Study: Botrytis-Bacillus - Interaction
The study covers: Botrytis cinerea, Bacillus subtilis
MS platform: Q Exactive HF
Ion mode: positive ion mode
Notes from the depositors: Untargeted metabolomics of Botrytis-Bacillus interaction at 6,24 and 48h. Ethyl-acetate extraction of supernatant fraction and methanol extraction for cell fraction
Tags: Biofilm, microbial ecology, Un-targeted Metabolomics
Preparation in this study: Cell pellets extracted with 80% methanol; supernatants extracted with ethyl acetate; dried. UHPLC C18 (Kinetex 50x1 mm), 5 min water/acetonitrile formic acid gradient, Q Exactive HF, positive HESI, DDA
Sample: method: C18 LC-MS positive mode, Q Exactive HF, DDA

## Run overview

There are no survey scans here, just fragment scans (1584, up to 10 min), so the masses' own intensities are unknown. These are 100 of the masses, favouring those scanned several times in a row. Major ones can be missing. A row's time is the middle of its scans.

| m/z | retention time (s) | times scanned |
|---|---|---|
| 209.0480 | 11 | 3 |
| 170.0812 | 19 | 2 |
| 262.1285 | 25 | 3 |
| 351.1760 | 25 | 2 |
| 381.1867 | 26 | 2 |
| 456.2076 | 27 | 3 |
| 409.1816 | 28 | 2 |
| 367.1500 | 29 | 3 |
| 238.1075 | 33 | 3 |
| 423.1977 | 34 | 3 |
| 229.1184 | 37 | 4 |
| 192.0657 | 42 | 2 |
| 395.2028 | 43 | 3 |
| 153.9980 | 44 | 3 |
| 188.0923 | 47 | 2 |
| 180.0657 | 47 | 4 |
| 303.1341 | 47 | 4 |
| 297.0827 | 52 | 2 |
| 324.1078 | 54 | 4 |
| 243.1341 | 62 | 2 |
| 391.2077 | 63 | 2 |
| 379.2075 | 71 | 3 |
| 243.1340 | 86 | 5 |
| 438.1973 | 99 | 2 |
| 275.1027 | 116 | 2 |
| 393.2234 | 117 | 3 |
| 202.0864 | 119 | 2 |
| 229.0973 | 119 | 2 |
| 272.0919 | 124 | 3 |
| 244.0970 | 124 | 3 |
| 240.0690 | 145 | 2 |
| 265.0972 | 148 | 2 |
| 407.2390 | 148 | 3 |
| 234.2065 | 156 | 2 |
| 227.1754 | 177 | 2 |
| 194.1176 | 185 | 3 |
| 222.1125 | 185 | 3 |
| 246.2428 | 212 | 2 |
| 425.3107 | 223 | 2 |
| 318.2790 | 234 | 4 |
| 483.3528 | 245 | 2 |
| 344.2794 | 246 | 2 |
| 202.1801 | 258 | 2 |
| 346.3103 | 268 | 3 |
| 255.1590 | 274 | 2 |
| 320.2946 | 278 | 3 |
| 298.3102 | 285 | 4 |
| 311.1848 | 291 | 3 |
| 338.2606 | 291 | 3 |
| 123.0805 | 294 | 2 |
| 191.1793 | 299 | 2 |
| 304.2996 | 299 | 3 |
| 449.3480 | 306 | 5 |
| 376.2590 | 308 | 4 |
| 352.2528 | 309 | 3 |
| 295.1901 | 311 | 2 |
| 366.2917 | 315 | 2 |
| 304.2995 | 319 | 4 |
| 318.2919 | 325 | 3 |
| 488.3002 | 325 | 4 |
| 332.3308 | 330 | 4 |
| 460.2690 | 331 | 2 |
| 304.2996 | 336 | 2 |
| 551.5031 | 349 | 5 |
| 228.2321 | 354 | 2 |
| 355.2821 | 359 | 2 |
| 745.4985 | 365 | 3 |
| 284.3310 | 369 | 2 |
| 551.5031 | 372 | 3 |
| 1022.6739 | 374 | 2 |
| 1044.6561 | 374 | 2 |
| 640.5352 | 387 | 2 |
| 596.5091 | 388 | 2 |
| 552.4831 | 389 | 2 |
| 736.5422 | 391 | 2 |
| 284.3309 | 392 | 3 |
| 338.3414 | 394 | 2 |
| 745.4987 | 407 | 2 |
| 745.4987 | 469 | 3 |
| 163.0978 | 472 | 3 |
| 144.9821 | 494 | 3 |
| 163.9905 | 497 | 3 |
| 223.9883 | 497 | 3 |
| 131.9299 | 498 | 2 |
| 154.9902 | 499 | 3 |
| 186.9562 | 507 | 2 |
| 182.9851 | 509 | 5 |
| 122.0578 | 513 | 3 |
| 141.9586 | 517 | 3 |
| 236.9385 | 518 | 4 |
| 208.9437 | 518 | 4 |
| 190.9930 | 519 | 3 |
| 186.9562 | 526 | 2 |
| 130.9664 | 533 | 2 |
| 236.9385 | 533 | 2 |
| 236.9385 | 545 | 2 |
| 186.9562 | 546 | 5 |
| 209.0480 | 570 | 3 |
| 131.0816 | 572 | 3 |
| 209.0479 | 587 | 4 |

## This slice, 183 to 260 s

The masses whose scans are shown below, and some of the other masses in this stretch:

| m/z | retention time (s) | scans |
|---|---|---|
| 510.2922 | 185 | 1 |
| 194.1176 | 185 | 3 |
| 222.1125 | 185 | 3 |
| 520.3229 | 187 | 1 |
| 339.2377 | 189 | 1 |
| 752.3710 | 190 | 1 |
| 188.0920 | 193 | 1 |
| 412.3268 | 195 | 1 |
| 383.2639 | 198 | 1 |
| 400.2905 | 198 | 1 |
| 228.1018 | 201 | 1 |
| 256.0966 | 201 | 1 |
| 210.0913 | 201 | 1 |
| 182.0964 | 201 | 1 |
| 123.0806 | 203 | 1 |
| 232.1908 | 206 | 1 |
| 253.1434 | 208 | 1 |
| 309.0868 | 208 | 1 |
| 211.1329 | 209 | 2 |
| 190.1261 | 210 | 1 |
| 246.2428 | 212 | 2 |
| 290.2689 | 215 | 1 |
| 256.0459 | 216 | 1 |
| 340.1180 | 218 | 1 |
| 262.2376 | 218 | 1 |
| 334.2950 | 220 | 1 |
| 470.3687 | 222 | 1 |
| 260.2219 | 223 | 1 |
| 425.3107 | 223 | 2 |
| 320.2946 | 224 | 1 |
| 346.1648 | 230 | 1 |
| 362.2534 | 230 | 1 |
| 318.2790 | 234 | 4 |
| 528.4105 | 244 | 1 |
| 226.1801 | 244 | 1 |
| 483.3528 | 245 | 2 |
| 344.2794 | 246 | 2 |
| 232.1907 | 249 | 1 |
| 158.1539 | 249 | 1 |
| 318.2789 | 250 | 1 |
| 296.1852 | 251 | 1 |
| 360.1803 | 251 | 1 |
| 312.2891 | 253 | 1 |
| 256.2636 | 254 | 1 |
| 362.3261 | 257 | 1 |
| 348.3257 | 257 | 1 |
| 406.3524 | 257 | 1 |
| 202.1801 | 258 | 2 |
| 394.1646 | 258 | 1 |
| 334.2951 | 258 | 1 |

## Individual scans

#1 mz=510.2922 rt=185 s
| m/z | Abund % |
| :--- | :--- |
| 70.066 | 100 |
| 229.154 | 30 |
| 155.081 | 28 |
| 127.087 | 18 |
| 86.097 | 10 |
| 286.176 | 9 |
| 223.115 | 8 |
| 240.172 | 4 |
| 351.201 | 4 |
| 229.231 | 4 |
Ion C24H40N5O7+, likely [M+H]+ of C24H39N5O7; structure open. Class: Polypeptides.
Fragment ions: 286.176 C13H24N3O4+; 240.172 C12H22N3O2+; 229.154 C11H21N2O3+; 155.081 C7H11N2O2+; 127.087 C6H11N2O+; 86.097 C5H12N+; 70.066 C4H8N+

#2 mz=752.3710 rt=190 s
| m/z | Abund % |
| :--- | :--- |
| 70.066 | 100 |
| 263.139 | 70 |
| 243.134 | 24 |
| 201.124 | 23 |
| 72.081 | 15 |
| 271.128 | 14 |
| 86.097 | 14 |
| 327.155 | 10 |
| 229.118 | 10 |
Small ions: 86.097 C5H12N+, 72.081 C4H10N+, 70.066 C4H8N+.

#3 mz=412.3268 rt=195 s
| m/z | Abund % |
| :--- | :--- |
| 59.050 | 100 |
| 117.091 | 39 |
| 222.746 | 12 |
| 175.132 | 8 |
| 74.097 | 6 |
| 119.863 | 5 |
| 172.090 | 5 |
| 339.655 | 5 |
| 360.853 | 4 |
Ion C20H46NO7+, likely [M+NH4]+ of C20H42O7; structure open. Class: Organooxygen compounds.
Fragment ions: 175.132 C9H19O3+; 117.091 C6H13O2+; 59.050 C3H7O+
Structure candidates for C20H42O7 [M+NH4]+, most likely first: CCOC(C)COC(C)COC(C)COC(C)COC(C)COC(C)CO: 0.24; CCOCC(C)OCC(C)OCC(C)OCC(C)OCC(C)OCC(C)O: 0.20; none of these: 0.56

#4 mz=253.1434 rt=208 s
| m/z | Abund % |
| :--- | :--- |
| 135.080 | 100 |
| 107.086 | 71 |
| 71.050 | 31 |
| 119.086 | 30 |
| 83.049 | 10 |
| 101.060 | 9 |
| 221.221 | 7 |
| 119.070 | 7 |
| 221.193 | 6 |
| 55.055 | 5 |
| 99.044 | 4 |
Ion C14H21O4+, likely [M+H]+ of C14H20O4; structure open. Class: Benzene and substituted derivatives.
Fragment ions: 135.080 C9H11O+; 119.086 C9H11+; 119.070 C5H11O3+; 107.086 C8H11+; 101.060 C5H9O2+; 99.044 C5H7O2+; 83.049 C5H7O+; 71.050 C4H7O+; 55.055 C4H7+
Structure candidates for C14H20O4 [M+H]+, most likely first: Cc1ccc(C2OCC(CO)(CO)CO2)cc1C: 0.40; none of these: 0.60

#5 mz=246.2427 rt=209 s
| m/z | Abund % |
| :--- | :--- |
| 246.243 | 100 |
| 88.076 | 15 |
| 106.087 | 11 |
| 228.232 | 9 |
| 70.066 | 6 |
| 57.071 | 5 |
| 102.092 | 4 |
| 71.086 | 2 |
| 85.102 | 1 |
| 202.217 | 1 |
The ion is C14H32NO2+.
Fragment ions: 246.243 C14H32NO2+ precursor; 228.232 C14H30NO+ loss of H2O; 202.217 C12H28NO+ loss of C2H4O; 85.102 C6H13+; 71.086 C5H11+; 57.071 C4H9+

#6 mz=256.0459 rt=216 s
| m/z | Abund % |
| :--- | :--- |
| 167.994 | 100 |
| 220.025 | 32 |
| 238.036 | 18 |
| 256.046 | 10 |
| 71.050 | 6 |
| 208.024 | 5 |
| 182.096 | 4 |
Ion C11H14NO2S2+, likely [M+H]+ of C11H13NO2S2; structure open.
Fragment ions: 256.046 C11H14NO2S2+ precursor; 238.036 C11H12NOS2+ loss of H2O; 220.025 C11H10NS2+ loss of 2 H2O; 208.024 C10H10NS2+ loss of CH4O2; 167.994 C7H6NS2+ loss of C4H8O2; 71.050 C4H7O+
Structure candidates for C11H13NO2S2 [M+H]+, most likely first: CC(O)(CO)CSc1nc2ccccc2s1 (in silico): 0.15; CC(CO)(CO)N=c1ssc2ccccc12: 0.14; CC(CO)(CO)n1sc2ccccc2c1=S: 0.09; none of these: 0.62

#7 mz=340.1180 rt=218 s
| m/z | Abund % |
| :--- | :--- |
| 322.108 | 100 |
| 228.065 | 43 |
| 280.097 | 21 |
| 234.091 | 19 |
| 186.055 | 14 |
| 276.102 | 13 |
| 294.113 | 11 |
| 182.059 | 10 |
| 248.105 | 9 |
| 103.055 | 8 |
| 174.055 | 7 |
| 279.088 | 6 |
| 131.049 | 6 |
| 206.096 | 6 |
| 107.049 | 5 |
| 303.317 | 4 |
Ion C19H18NO5+, likely [M+H]+ of C19H17NO5; structure open.
Fragment ions: 322.108 C19H16NO4+ loss of H2O; 294.113 C18H16NO3+ loss of CH2O2; 280.097 C17H14NO3+ loss of C2H4O2; 276.102 C18H14NO2+ loss of CH2O2 + H2O; 234.091 C16H12NO+; 228.065 C13H10NO3+; 206.096 C15H12N+; 186.055 C11H8NO2+; 174.055 C10H8NO2+; 131.049 C9H7O+; 107.049 C7H7O+; 103.055 C8H7+

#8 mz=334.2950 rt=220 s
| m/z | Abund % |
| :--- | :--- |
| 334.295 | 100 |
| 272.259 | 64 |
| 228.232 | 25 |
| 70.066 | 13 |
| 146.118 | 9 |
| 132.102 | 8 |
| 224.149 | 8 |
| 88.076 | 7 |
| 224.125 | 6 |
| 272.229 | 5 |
The ion is C18H40NO4+. Class: Organonitrogen compounds.
Fragment ions: 334.295 C18H40NO4+ precursor; 272.259 C16H34NO2+ loss of C2H6O2; 228.232 C14H30NO+; 146.118 C7H16NO2+; 132.102 C6H14NO2+; 88.076 C4H10NO+; 70.066 C4H8N+

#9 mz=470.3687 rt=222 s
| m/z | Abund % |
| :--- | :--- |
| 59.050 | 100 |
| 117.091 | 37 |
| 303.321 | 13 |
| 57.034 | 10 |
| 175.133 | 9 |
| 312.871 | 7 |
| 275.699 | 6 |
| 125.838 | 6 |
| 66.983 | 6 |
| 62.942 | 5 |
Ion C23H52NO8+, likely [M+NH4]+ of C23H48O8; structure open. Class: Organooxygen compounds.
Fragment ions: 175.133 C9H19O3+; 117.091 C6H13O2+; 59.050 C3H7O+; 57.034 C3H5O+
Structure candidates for C23H48O8 [M+NH4]+, most likely first: CCOCC(C)OCC(C)OCC(C)OCC(C)OCC(C)OCC(C)OCC(C)O: 0.19; CCOC(C)COC(C)COC(C)COC(C)COC(C)COC(C)COC(C)CO: 0.18; none of these: 0.63

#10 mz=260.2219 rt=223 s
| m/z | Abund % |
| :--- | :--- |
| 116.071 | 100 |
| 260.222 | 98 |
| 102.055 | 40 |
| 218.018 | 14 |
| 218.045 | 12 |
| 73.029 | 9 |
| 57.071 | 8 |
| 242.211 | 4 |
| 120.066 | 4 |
Ion C14H30NO3+, likely [M+H]+ of C14H29NO3; structure open.
Fragment ions: 260.222 C14H30NO3+ precursor; 120.066 C4H10NO3+; 116.071 C5H10NO2+; 102.055 C4H8NO2+; 73.029 C3H5O2+; 57.071 C4H9+

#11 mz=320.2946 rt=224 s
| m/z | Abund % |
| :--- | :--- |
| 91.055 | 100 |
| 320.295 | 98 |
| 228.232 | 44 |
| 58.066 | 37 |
Ion C21H38NO+, likely [M]+ of C21H38NO; structure open. Class: Benzene and substituted derivatives.
Fragment ions: 320.295 C21H38NO+ precursor; 228.232 C14H30NO+ loss of C7H8; 91.055 C7H7+; 58.066 C3H8N+
Structure candidates for C21H38NO [M]+, most likely first: benzyl-(12-hydroxydodecyl)-dimethylazanium, C[N+](C)(CCCCCCCCCCCCO)Cc1ccccc1: 0.48; benzyl-(2-hydroxydodecyl)-dimethylazanium, CCCCCCCCCCC(O)C[N+](C)(C)Cc1ccccc1: 0.12; benzyl-(11-hydroxydodecyl)-dimethylazanium, CC(O)CCCCCCCCCC[N+](C)(C)Cc1ccccc1: 0.10; none of these: 0.30

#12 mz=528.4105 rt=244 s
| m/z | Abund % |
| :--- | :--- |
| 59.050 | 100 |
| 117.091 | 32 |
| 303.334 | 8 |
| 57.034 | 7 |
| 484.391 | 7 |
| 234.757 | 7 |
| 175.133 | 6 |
Ion C26H58NO9+, likely [M+NH4]+ of C26H54O9; structure open. Class: Organooxygen compounds.
Fragment ions: 175.133 C9H19O3+; 117.091 C6H13O2+; 59.050 C3H7O+; 57.034 C3H5O+
Structure candidates for C26H54O9 [M+NH4]+, most likely first: CCOC(C)COC(C)COC(C)COC(C)COC(C)COC(C)COC(C)COC(C)CO: 0.35; CCOCC(C)OCC(C)OCC(C)OCC(C)OCC(C)OCC(C)OCC(C)OCC(C)O: 0.19; none of these: 0.46

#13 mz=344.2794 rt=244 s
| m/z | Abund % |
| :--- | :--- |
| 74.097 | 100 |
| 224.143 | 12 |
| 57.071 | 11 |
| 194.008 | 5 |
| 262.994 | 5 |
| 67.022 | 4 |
The ion is C19H38NO4+.
Fragment ions: 74.097 C4H12N+; 57.071 C4H9+

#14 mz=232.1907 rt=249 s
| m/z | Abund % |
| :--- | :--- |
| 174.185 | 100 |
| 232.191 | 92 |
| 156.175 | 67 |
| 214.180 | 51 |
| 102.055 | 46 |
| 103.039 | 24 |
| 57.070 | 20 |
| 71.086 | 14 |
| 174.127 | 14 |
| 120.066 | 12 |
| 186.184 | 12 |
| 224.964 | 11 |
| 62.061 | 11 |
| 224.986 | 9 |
Ion C12H26NO3+, likely [M+H]+ of C12H25NO3; structure open. Class: Carboxylic acids and derivatives.
Fragment ions: 232.191 C12H26NO3+ precursor; 214.180 C12H24NO2+ loss of H2O; 174.185 C10H24NO+ loss of C2H2O2; 156.175 C10H22N+ loss of C2H4O3; 120.066 C4H10NO3+; 103.039 C4H7O3+; 102.055 C4H8NO2+; 71.086 C5H11+; 62.061 C2H8NO+; 57.070 C4H9+
Structure candidates for C12H25NO3 [M+H]+, most likely first: CCCCCCCCN(CCO)C(=O)CO (in silico): 0.12; none of these: 0.88

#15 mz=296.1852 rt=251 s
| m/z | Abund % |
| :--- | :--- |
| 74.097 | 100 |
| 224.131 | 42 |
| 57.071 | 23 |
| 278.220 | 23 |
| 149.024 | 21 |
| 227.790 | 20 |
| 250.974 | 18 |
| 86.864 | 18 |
The ion is C16H26NO4+.
Fragment ions: 149.024 C8H5O3+; 74.097 C4H12N+; 57.071 C4H9+

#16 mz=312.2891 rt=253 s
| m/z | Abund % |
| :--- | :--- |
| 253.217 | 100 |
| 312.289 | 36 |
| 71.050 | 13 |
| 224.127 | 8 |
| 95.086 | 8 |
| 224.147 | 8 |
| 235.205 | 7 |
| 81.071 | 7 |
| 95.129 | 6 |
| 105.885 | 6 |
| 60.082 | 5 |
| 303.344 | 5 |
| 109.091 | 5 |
The ion is C19H38NO2+.
Fragment ions: 312.289 C19H38NO2+ precursor; 253.217 C16H29O2+ loss of C3H9N; 95.086 C7H11+; 81.071 C6H9+; 71.050 C4H7O+; 60.082 C3H10N+

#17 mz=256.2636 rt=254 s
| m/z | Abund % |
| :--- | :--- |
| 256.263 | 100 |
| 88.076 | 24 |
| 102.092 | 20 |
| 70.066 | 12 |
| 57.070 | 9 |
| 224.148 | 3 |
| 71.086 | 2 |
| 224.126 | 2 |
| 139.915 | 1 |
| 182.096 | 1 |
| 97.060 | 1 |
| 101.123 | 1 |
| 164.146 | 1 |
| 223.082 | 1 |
The ion is C16H34NO+. Class: Organonitrogen compounds.
Fragment ions: 256.263 C16H34NO+ precursor; 102.092 C5H12NO+; 88.076 C4H10NO+; 71.086 C5H11+; 70.066 C4H8N+; 57.070 C4H9+

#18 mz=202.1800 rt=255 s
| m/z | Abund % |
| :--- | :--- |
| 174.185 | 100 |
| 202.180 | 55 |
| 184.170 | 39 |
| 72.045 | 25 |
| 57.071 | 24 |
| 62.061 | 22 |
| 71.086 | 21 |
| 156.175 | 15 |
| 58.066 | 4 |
Ion C11H24NO2+, likely [M+H]+ of C11H23NO2; structure open. Class: Carboxylic acids and derivatives.
Fragment ions: 202.180 C11H24NO2+ precursor; 184.170 C11H22NO+ loss of H2O; 174.185 C10H24NO+ loss of CO; 156.175 C10H22N+ loss of CH2O2; 72.045 C3H6NO+; 71.086 C5H11+; 62.061 C2H8NO+; 58.066 C3H8N+; 57.071 C4H9+
Structure candidates for C11H23NO2 [M+H]+, most likely first: CCCCCCCCN(C=O)CCO (in silico): 0.19; none of these: 0.81

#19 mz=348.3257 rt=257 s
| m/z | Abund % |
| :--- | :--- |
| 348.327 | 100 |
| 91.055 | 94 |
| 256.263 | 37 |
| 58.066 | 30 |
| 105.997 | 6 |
Ion C23H42NO+, likely [M]+ of C23H42NO; structure open. Class: Benzene and substituted derivatives.
Fragment ions: 348.327 C23H42NO+ precursor; 91.055 C7H7+; 58.066 C3H8N+
Structure candidates for C23H42NO [M]+, most likely first: C[N+](C)(CCCCCCCCCCCCCCO)Cc1ccccc1 (in silico): 0.18; none of these: 0.82

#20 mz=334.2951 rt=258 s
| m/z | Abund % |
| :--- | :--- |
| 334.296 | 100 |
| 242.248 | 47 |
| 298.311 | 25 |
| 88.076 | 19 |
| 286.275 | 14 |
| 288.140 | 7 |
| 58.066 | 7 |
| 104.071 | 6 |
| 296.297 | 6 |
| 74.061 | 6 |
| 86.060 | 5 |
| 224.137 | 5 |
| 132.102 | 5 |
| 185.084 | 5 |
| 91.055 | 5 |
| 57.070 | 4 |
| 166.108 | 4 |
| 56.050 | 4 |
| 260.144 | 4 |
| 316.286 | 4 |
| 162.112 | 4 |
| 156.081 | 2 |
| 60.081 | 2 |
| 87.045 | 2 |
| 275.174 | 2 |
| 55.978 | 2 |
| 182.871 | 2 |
The ion is C18H40NO4+.
Fragment ions: 334.296 C18H40NO4+ precursor; 316.286 C18H38NO3+ loss of H2O; 286.275 C17H36NO2+ loss of CH4O2; 242.248 C15H32NO+ loss of C3H8O3; 166.108 C6H16NO4+; 162.112 C7H16NO3+; 132.102 C6H14NO2+; 104.071 C4H10NO2+; 91.055 C7H7+; 88.076 C4H10NO+; 87.045 C4H7O2+; 86.060 C4H8NO+; 74.061 C3H8NO+; 60.081 C3H10N+; 58.066 C3H8N+; 57.070 C4H9+; 56.050 C3H6N+
Structure candidates for C18H40NO4 [M]+, most likely first: CCCCCCCCCCCC[N+](CO)(CCO)CC(O)CO (in silico): 0.12; CCCCCCCCCCCC[N+](CCO)(CCO)CC(O)O (in silico): 0.04; none of these: 0.84

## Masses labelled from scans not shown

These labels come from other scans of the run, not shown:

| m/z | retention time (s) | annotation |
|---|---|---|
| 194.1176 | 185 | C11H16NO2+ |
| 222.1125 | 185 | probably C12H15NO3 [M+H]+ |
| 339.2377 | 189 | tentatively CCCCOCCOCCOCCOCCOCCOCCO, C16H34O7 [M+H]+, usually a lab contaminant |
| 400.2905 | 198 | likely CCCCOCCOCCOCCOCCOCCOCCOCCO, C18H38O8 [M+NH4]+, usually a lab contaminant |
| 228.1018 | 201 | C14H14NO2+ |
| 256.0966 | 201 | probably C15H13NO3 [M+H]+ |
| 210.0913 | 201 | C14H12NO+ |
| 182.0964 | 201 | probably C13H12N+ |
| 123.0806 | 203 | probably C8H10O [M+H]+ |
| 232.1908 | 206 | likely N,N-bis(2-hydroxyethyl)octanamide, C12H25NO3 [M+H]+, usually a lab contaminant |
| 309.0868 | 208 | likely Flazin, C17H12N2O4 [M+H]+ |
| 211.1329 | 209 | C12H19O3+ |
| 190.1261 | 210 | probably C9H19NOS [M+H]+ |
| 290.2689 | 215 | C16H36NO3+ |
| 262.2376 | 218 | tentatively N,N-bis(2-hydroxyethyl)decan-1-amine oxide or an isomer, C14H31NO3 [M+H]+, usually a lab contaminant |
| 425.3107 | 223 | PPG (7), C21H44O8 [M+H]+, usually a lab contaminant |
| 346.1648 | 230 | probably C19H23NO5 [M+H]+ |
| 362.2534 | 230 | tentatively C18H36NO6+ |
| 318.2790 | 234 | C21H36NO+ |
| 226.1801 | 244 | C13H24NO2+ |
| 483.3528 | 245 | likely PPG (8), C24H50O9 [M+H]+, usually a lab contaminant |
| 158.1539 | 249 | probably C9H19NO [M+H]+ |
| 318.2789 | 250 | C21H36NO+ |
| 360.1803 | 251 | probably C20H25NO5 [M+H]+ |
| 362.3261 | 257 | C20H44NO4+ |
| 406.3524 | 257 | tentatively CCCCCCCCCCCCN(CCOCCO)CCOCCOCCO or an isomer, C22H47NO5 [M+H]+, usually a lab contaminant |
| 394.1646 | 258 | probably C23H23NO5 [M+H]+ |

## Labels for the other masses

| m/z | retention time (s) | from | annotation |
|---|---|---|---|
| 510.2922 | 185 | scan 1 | probably C24H39N5O7 [M+H]+ |
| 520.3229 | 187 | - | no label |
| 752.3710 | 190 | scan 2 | no label |
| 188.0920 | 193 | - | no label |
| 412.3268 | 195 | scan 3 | probably C20H42O7 [M+NH4]+ |
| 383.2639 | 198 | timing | probably [M+H]+ of the molecule that gives 400.2905 (likely CCCCOCCOCCOCCOCCOCCOCCOCCO), usually a lab contaminant |
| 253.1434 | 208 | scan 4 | probably C14H20O4 [M+H]+ |
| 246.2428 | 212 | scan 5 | C14H32NO2+ |
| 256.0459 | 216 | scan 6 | probably C11H13NO2S2 [M+H]+ |
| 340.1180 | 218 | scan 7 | probably C19H17NO5 [M+H]+ |
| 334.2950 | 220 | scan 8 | C18H40NO4+ |
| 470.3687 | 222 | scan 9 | probably C23H48O8 [M+NH4]+ |
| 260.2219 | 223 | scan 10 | probably C14H29NO3 [M+H]+ |
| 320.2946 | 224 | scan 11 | probably C21H38NO [M]+ |
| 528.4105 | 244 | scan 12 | probably C26H54O9 [M+NH4]+ |
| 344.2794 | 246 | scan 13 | C19H38NO4+ |
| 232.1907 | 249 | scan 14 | probably C12H25NO3 [M+H]+ |
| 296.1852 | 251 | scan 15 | C16H26NO4+ |
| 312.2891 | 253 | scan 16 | C19H38NO2+ |
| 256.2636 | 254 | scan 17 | C16H34NO+ |
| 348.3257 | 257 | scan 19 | probably C23H42NO [M]+ |
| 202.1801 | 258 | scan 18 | probably C11H23NO2 [M+H]+ |
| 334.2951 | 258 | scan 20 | C18H40NO4+ |

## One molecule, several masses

- At 198 s, 2 masses probably come from one molecule, likely CCCCOCCOCCOCCOCCOCCOCCOCCO (C18H38O8), usually a lab contaminant: 400.2905 [M+NH4]+ and 383.2639 [M+H]+.